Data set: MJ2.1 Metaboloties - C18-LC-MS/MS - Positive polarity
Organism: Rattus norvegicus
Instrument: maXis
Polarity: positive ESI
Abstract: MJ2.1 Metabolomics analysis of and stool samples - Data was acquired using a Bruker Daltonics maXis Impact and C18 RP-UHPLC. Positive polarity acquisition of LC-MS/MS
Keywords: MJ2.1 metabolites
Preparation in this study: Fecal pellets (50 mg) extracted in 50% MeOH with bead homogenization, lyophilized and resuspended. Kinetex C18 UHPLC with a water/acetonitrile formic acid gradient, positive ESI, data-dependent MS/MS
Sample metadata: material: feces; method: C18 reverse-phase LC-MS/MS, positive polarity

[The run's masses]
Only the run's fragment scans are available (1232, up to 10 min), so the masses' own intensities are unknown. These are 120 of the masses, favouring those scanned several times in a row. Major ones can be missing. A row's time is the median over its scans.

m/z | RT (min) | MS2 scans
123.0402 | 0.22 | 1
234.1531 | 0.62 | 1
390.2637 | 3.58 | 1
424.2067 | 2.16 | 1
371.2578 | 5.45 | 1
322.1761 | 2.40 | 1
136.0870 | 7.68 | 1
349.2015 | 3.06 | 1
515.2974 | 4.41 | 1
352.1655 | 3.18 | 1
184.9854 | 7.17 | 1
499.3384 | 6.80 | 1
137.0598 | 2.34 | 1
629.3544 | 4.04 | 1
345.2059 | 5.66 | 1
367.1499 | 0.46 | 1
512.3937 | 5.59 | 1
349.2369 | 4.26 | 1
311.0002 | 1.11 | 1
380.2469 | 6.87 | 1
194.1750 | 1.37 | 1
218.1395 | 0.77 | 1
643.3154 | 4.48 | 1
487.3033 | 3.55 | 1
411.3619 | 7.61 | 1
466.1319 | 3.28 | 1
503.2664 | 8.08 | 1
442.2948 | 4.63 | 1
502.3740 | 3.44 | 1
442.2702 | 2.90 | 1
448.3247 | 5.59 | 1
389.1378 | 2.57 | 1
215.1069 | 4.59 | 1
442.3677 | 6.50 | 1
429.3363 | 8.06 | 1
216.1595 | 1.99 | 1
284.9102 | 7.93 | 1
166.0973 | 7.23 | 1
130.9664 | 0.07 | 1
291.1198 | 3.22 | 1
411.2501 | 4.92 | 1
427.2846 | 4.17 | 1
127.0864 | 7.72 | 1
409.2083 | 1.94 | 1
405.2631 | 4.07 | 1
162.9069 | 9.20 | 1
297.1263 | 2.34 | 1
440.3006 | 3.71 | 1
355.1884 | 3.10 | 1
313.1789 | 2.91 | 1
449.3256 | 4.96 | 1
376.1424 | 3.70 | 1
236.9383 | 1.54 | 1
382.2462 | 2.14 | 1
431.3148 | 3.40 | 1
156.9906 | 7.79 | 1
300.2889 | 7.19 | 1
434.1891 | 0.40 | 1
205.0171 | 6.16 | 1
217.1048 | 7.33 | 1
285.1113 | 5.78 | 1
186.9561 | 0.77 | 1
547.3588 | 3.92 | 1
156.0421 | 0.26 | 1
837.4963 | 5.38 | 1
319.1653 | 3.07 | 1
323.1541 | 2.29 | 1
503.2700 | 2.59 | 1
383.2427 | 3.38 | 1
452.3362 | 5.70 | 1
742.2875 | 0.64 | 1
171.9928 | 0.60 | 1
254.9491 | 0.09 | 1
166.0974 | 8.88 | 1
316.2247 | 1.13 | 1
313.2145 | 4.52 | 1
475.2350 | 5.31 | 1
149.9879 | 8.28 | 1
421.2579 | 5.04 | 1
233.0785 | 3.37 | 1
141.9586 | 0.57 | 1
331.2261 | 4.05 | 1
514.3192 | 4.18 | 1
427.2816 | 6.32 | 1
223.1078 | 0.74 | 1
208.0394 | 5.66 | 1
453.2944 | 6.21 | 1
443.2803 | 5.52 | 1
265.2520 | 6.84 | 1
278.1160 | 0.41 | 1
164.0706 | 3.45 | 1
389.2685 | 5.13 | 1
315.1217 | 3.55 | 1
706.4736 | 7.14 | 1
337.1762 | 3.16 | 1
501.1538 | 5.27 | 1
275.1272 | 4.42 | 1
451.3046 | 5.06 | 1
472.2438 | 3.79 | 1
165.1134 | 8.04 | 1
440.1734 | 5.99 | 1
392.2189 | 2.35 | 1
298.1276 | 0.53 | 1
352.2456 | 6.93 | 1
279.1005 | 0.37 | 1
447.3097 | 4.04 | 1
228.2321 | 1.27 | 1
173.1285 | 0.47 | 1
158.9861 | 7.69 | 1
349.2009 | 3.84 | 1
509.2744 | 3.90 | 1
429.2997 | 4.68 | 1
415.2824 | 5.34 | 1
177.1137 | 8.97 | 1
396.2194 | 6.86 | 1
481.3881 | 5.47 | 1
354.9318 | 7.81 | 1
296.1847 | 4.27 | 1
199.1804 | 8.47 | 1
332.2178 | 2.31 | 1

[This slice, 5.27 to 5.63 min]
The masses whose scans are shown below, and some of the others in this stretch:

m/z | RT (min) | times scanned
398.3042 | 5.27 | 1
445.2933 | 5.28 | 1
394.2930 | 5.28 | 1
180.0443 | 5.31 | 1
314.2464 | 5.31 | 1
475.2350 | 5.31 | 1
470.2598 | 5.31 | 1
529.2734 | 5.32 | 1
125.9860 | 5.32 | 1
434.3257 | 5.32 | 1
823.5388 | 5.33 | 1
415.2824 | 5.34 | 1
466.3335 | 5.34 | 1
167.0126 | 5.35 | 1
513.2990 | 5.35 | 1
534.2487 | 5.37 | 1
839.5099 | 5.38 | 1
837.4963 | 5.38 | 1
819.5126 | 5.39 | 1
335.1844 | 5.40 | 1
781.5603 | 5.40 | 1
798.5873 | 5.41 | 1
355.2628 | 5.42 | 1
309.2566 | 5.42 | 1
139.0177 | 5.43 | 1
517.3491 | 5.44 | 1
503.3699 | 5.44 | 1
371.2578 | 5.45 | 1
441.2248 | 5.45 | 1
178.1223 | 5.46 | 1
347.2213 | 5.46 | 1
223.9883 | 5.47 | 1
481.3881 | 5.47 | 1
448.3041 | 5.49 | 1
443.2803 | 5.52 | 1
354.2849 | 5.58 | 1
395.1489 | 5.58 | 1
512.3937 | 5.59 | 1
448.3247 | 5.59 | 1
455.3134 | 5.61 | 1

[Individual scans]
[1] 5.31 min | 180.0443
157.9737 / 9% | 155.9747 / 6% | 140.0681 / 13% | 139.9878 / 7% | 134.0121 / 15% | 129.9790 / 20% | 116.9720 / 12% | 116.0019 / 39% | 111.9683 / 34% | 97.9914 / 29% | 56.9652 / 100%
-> Probably not a sample metabolite as such: calcium adduct ion, CaC6H10N3O+. Estimated probability 0.52.

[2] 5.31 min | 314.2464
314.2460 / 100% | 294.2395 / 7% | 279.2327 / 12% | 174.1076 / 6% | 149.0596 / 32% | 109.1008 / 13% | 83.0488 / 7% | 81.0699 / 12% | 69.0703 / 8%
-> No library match. Formula: undetermined. Mass differences fit HF to 294.2395. Low-mass fragments fit 109.1008 C8H13+, 81.0699 C6H9+, 69.0703 C5H9+.

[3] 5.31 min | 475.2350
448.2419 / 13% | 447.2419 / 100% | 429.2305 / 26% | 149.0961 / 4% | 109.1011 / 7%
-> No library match. Candidate ion formulas, none certain: C23H39O8S+, score 0.14; C25H36N2O5P+, score 0.11. Mass differences fit CO to 447.2419, CH2O2 to 429.2305. Low-mass fragments fit 109.1011 C8H13+.

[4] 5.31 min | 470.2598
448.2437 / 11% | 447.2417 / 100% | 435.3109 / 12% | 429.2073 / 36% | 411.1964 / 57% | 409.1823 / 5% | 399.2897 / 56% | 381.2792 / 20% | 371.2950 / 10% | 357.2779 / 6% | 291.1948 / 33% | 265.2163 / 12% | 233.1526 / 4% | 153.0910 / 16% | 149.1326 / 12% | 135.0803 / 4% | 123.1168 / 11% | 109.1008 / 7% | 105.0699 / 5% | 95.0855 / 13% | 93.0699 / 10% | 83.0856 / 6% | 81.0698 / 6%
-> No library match. Formula: undetermined. Low-mass fragments fit 149.1326 C11H17+, 123.1168 C9H15+, 109.1008 C8H13+, 95.0855 C7H11+, 93.0699 C7H9+, 83.0856 C6H11+, 81.0698 C6H9+.

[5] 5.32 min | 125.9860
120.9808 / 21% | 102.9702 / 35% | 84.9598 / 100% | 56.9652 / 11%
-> Probably not a sample metabolite as such: calcium adduct ion, CaC3H4NO2+. Estimated probability 0.65.

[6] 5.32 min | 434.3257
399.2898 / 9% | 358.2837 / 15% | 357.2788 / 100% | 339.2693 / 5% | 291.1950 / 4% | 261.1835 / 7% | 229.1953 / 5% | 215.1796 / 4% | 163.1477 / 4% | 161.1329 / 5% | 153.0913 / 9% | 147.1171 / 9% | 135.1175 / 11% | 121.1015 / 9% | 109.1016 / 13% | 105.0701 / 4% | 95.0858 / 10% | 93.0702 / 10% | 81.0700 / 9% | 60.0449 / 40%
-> Tentative composition C26H44NO4+. Estimated probability 0.53.
Assigned peaks: 399.2898 C26H39O3+ loss of H2O + NH3; 357.2788 C24H37O2+ loss of C2H7NO2; 339.2693 C24H35O+; 291.1950 C18H27O3+; 229.1953 C17H25+; 215.1796 C16H23+; 163.1477 C12H19+; 161.1329 C12H17+; 153.0913 C9H13O2+; 147.1171 C11H15+; 135.1175 C10H15+; 121.1015 C9H13+; 109.1016 C8H13+; 105.0701 C8H9+; 95.0858 C7H11+; 93.0702 C7H9+; 81.0700 C6H9+; 60.0449 C2H6NO+
Possible structures (probability): CC(=O)OC1CCC2(C)C(=CCC3C2CCC2(C)C(C(C)CCC(=O)O)CCC32)C1 as [M+NH4]+ 10%; CC(=O)NC1CC2CC(O)CCC2(C)C2CCC3(C)C(C(C)CCC(=O)O)CCC3C12 as [M+H]+ 4%; other 86%

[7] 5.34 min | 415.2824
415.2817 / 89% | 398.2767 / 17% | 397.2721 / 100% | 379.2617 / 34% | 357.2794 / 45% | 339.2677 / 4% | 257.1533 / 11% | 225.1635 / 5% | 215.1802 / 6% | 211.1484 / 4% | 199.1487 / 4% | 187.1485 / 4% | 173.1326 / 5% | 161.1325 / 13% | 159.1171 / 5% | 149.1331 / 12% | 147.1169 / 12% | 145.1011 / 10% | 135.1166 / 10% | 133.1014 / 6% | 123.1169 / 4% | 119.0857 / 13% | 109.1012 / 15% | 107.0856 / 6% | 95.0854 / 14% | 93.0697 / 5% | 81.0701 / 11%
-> Ion C24H40NaO4+, likely [M+Na]+ of C24H40O4; structure open. Estimated probability 0.83.
Assigned peaks: 415.2817 C24H40NaO4+ precursor; 397.2721 C24H38NaO3+ loss of H2O; 357.2794 C24H37O2+; 339.2677 C24H35O+; 225.1635 C17H21+; 215.1802 C16H23+; 211.1484 C16H19+; 199.1487 C15H19+; 187.1485 C14H19+; 173.1326 C13H17+; 161.1325 C12H17+; 159.1171 C12H15+; 149.1331 C11H17+; 147.1169 C11H15+; 145.1011 C11H13+; 135.1166 C10H15+; 133.1014 C10H13+; 123.1169 C9H15+; 119.0857 C9H11+; 109.1012 C8H13+; 107.0856 C8H11+; 95.0854 C7H11+; 93.0697 C7H9+; 81.0701 C6H9+
Possible structures for C24H40O4 [M+Na]+ (probability): Isodeoxycholic acid, CC(CCC(=O)O)C1CCC2C3C(O)CC4CCCCC4(C)C3CC(O)C12C 11%; Deoxycholic acid, CC(CCC(=O)O)C1CCC2C3CCC4CC(O)CCC4(C)C3CC(O)C12C 7%; 3alpha,7alpha,12alpha-Trihydroxy-5beta-cholan-24-al, CC(CCC=O)C1CCC2C3C(O)CC4CC(O)CCC4(C)C3CC(O)C12C 6%; CC(CCC(=O)O)C1CCC2C3CCC4CC(O)CCC4(C)C3C(O)CC12C 5%; Avideoxycholic acid, CC(CCC(=O)O)C1C(O)CC2C3CCC4CC(O)CCC4(C)C3CCC21C 5%; other 66%

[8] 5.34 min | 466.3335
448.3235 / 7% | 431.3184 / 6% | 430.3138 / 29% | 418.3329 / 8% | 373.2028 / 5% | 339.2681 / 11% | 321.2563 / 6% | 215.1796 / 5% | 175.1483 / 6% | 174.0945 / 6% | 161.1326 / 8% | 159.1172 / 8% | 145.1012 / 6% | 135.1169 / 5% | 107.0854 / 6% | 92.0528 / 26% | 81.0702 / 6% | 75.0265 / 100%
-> Ion C27H48NO3S+, likely [M+H]+ of C27H47NO3S; structure open. Estimated probability 0.84. Class: Steroids and steroid derivatives.
Assigned peaks: 448.3235 C27H46NO2S+ loss of H2O; 430.3138 C27H44NOS+ loss of 2 H2O; 418.3329 C26H44NO3+ loss of CH4S; 339.2681 C24H35O+; 321.2563 C24H33+; 215.1796 C16H23+; 175.1483 C13H19+; 174.0945 C8H16NOS+; 161.1326 C12H17+; 159.1172 C12H15+; 145.1012 C11H13+; 135.1169 C10H15+; 107.0854 C8H11+; 92.0528 C3H10NS+; 81.0702 C6H9+; 75.0265 C3H7S+
Possible structures for C27H47NO3S [M+H]+ (probability): CSCCNC(=O)CCC(C)C1CCC2C3CCC4CC(O)CCC4(C)C3CC(O)C12C 16%; CSCCNC(=O)CCC(C)C1CCC2C3C(O)CC4CC(O)CCC4(C)C3CCC12C 11%; CSCCNC(=O)CCC(C)C1CCC2C3CC(O)C4CC(O)CCC4(C)C3CCC12C (in silico) 3%; other 70%

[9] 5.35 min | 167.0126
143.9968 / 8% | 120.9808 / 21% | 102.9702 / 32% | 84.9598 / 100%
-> Likely inorganic or metal-containing ion. Estimated probability 0.80.

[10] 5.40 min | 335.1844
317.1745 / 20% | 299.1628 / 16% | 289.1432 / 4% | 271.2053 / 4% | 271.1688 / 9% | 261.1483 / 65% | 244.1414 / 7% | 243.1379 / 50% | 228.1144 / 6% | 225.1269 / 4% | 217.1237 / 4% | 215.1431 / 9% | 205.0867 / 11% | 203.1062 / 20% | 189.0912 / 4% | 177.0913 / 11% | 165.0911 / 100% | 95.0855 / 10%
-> Ion formula C19H27O5+; adduct and structure open. Estimated probability 0.99.
Assigned peaks: 317.1745 C19H25O4+ loss of H2O; 299.1628 C19H23O3+ loss of 2 H2O; 289.1432 C17H21O4+ loss of C2H6O; 271.1688 C18H23O2+ loss of CH2O2 + H2O; 261.1483 C16H21O3+ loss of C3H6O2; 243.1379 C16H19O2+ loss of C3H8O3; 225.1269 C16H17O+; 215.1431 C15H19O+; 205.0867 C12H13O3+; 203.1062 C13H15O2+; 189.0912 C12H13O2+; 177.0913 C11H13O2+; 165.0911 C10H13O2+; 95.0855 C7H11+

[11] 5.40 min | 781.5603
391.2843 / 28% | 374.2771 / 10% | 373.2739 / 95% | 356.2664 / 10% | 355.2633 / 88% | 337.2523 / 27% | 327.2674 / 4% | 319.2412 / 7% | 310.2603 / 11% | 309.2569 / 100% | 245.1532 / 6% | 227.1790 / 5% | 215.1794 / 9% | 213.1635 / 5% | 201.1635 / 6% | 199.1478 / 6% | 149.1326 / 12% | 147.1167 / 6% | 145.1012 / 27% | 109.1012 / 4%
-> Ion formula C48H77O8+; adduct and structure open. Estimated probability 1.00. Class: Steroids and steroid derivatives.
Assigned peaks: 391.2843 C24H39O4+; 373.2739 C24H37O3+; 355.2633 C24H35O2+; 337.2523 C24H33O+; 327.2674 C23H35O+; 319.2412 C24H31+; 309.2569 C23H33+; 245.1532 C16H21O2+; 227.1790 C17H23+; 215.1794 C16H23+; 213.1635 C16H21+; 201.1635 C15H21+; 199.1478 C15H19+; 149.1326 C11H17+; 147.1167 C11H15+; 145.1012 C11H13+; 109.1012 C8H13+

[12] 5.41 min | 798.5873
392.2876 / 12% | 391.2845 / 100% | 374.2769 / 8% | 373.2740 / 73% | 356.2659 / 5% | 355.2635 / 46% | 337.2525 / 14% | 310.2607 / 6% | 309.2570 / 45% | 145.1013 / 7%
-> Tentatively 12-Ketolithocholic acid, CC(CCC(=O)O)C1CCC2C3CCC4CC(O)CCC4(C)C3CC(=O)C12C (C24H38O4, [2M+NH4]+). This ion alone may not settle the call. Estimated probability 0.52.
Assigned peaks: 391.2845 C24H39O4+; 373.2740 C24H37O3+; 355.2635 C24H35O2+; 337.2525 C24H33O+; 309.2570 C23H33+; 145.1013 C11H13+

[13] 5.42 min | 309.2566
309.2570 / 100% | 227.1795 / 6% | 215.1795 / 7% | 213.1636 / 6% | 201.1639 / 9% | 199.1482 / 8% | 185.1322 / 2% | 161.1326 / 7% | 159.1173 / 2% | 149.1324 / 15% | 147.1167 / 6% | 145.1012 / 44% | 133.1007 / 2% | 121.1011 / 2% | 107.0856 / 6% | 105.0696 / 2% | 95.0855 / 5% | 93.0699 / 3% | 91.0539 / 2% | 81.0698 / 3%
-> Tentative composition C23H33+. This ion alone may not settle the call. Estimated probability 0.77.
Assigned peaks: 309.2570 C23H33+ precursor; 227.1795 C17H23+ loss of C6H10; 215.1795 C16H23+ loss of C7H10; 213.1636 C16H21+ loss of C7H12; 201.1639 C15H21+; 199.1482 C15H19+; 185.1322 C14H17+; 161.1326 C12H17+; 159.1173 C12H15+; 149.1324 C11H17+; 147.1167 C11H15+; 145.1012 C11H13+; 133.1007 C10H13+; 121.1011 C9H13+; 107.0856 C8H11+; 105.0696 C8H9+; 95.0855 C7H11+; 93.0699 C7H9+; 91.0539 C7H7+; 81.0698 C6H9+

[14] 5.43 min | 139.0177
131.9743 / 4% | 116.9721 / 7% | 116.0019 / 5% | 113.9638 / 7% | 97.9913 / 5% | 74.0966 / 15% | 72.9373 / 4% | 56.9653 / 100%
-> Likely inorganic or metal-containing ion. Estimated probability 0.80.

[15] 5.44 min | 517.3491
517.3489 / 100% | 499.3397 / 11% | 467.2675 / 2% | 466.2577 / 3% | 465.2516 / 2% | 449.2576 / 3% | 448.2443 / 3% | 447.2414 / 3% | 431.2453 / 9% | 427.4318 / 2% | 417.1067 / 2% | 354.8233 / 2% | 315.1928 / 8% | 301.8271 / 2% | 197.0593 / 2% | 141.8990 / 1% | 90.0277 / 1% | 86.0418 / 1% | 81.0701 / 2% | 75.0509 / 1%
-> Tentative composition C29H50NaO6+.

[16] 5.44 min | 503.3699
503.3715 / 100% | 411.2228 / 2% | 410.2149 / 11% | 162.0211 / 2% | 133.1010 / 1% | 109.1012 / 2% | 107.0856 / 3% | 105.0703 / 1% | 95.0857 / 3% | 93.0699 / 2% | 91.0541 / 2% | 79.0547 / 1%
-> Ion C29H52NaO5+, likely [M+Na]+ of C29H52O5; structure open. This ion alone may not settle the call. Estimated probability 0.75.
Assigned peaks: 503.3715 C29H52NaO5+ precursor; 133.1010 C10H13+; 109.1012 C8H13+; 107.0856 C8H11+; 105.0703 C8H9+; 95.0857 C7H11+; 93.0699 C7H9+; 91.0541 C7H7+; 79.0547 C6H7+

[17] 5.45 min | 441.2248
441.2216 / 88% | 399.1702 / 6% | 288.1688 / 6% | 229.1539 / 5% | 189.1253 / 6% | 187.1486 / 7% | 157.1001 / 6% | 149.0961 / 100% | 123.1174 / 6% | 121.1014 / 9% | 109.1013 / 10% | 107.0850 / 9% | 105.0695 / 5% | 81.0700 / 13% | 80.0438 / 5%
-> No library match. Formula: undetermined. Low-mass fragments fit 149.0961 C10H13O+, 123.1174 C9H15+, 121.1014 C9H13+, 109.1013 C8H13+, 107.0850 C8H11+, 105.0695 C8H9+, 81.0700 C6H9+.

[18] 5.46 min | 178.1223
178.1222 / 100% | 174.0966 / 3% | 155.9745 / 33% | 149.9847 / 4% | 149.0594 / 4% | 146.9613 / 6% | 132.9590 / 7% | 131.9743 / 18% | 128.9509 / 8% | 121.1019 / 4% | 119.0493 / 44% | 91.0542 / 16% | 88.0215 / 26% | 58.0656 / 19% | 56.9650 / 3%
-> Ion formula C11H16NO+; adduct and structure open.

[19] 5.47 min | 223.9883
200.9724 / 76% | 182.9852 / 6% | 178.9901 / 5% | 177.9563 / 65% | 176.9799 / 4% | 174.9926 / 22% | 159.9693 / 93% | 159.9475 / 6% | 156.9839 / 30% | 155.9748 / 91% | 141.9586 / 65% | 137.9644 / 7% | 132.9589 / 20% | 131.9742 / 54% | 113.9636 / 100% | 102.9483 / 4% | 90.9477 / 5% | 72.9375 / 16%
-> Likely inorganic or metal-containing ion. Estimated probability 0.80.

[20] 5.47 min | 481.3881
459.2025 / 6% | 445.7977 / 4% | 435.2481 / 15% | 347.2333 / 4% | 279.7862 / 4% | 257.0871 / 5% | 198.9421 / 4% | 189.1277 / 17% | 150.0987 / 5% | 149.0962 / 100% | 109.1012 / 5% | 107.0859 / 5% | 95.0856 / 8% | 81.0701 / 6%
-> Elutes with scan 16, and together they fit one molecule, C29H52O5, as [M+Na]+ there and [M+H]+ here. So this ion is probably C29H53O5+.
Assigned peaks: 189.1277 C13H17O+; 149.0962 C10H13O+; 109.1012 C8H13+; 107.0859 C8H11+; 95.0856 C7H11+; 81.0701 C6H9+

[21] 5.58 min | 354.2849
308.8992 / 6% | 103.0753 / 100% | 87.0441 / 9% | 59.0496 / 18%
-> Ion C17H40NO6+, likely [M+NH4]+ of C17H36O6; structure open. Estimated probability 0.93.
Assigned peaks: 103.0753 C5H11O2+; 87.0441 C4H7O2+; 59.0496 C3H7O+
Possible structures for C17H36O6 [M+NH4]+ (probability): CCCCOCCOCCOCOCCOCCOCCCC 42%; other 58%

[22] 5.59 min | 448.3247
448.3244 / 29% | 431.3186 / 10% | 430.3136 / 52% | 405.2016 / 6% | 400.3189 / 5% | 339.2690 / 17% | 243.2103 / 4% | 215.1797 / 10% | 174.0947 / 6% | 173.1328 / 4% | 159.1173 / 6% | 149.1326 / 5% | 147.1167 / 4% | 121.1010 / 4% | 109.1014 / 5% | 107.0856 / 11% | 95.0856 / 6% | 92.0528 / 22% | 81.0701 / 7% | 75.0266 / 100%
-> Tentative composition C27H46NO2S+. Estimated probability 0.84.
Assigned peaks: 448.3244 C27H46NO2S+ precursor; 430.3136 C27H44NOS+ loss of H2O; 339.2690 C24H35O+; 243.2103 C18H27+; 215.1797 C16H23+; 174.0947 C8H16NOS+; 173.1328 C13H17+; 159.1173 C12H15+; 149.1326 C11H17+; 147.1167 C11H15+; 121.1010 C9H13+; 109.1014 C8H13+; 107.0856 C8H11+; 95.0856 C7H11+; 92.0528 C3H10NS+; 81.0701 C6H9+; 75.0266 C3H7S+

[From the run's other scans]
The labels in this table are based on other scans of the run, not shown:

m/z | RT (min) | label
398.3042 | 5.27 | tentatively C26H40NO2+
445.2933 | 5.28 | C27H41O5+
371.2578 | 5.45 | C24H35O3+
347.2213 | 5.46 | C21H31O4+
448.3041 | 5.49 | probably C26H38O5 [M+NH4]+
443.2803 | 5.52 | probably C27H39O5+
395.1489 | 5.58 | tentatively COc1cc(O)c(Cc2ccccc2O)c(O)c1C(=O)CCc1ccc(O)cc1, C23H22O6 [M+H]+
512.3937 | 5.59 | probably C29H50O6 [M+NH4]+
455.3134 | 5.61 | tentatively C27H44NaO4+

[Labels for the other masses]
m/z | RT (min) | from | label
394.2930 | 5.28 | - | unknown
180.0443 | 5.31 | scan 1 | probably a calcium adduct ion
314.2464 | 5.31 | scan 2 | unknown
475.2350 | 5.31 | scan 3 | unknown
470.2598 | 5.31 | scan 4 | unknown
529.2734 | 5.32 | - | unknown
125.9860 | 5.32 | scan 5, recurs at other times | probably a calcium adduct ion (perhaps background, or a peak's tail)
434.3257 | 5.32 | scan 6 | tentatively C26H44NO4+
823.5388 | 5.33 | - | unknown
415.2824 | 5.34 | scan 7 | probably C24H40O4 [M+Na]+
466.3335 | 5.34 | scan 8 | probably C27H47NO3S [M+H]+
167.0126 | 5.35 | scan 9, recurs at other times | probably an inorganic or metal-containing ion (perhaps background, or a peak's tail)
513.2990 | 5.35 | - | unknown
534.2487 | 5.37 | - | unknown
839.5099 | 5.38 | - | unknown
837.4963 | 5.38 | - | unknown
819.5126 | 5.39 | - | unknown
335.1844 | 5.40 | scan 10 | C19H27O5+
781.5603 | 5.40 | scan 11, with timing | probably [2M+H]+ of the molecule that gives 798.5873 (tentatively 12-Ketolithocholic acid)
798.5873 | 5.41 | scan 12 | tentatively 12-Ketolithocholic acid, C24H38O4 [2M+NH4]+
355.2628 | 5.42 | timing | probably [M+H-2H2O]+ of the molecule that gives 798.5873 (tentatively 12-Ketolithocholic acid)
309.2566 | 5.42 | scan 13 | tentatively C23H33+
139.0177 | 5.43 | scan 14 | probably an inorganic or metal-containing ion
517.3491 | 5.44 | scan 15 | tentatively C29H50NaO6+
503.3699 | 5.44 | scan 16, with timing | probably [M+Na]+ of the molecule that gives 481.3881 (C29H52O5)
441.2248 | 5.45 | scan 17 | unknown
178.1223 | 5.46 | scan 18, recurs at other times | probably C11H16NO+ (perhaps background, or a peak's tail)
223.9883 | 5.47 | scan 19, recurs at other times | probably an inorganic or metal-containing ion (perhaps background, or a peak's tail)
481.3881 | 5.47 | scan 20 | probably C29H52O5 [M+H]+
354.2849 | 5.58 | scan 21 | probably C17H36O6 [M+NH4]+
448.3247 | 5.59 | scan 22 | tentatively C27H46NO2S+

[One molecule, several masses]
- At 5.41 min, 3 masses probably come from one molecule, tentatively 12-Ketolithocholic acid (C24H38O4): 798.5873 [2M+NH4]+, 355.2628 [M+H-2H2O]+ and 781.5603 [2M+H]+.
- At 5.47 min, 2 masses probably come from one molecule, C29H52O5: 481.3881 [M+H]+ and 503.3699 [M+Na]+.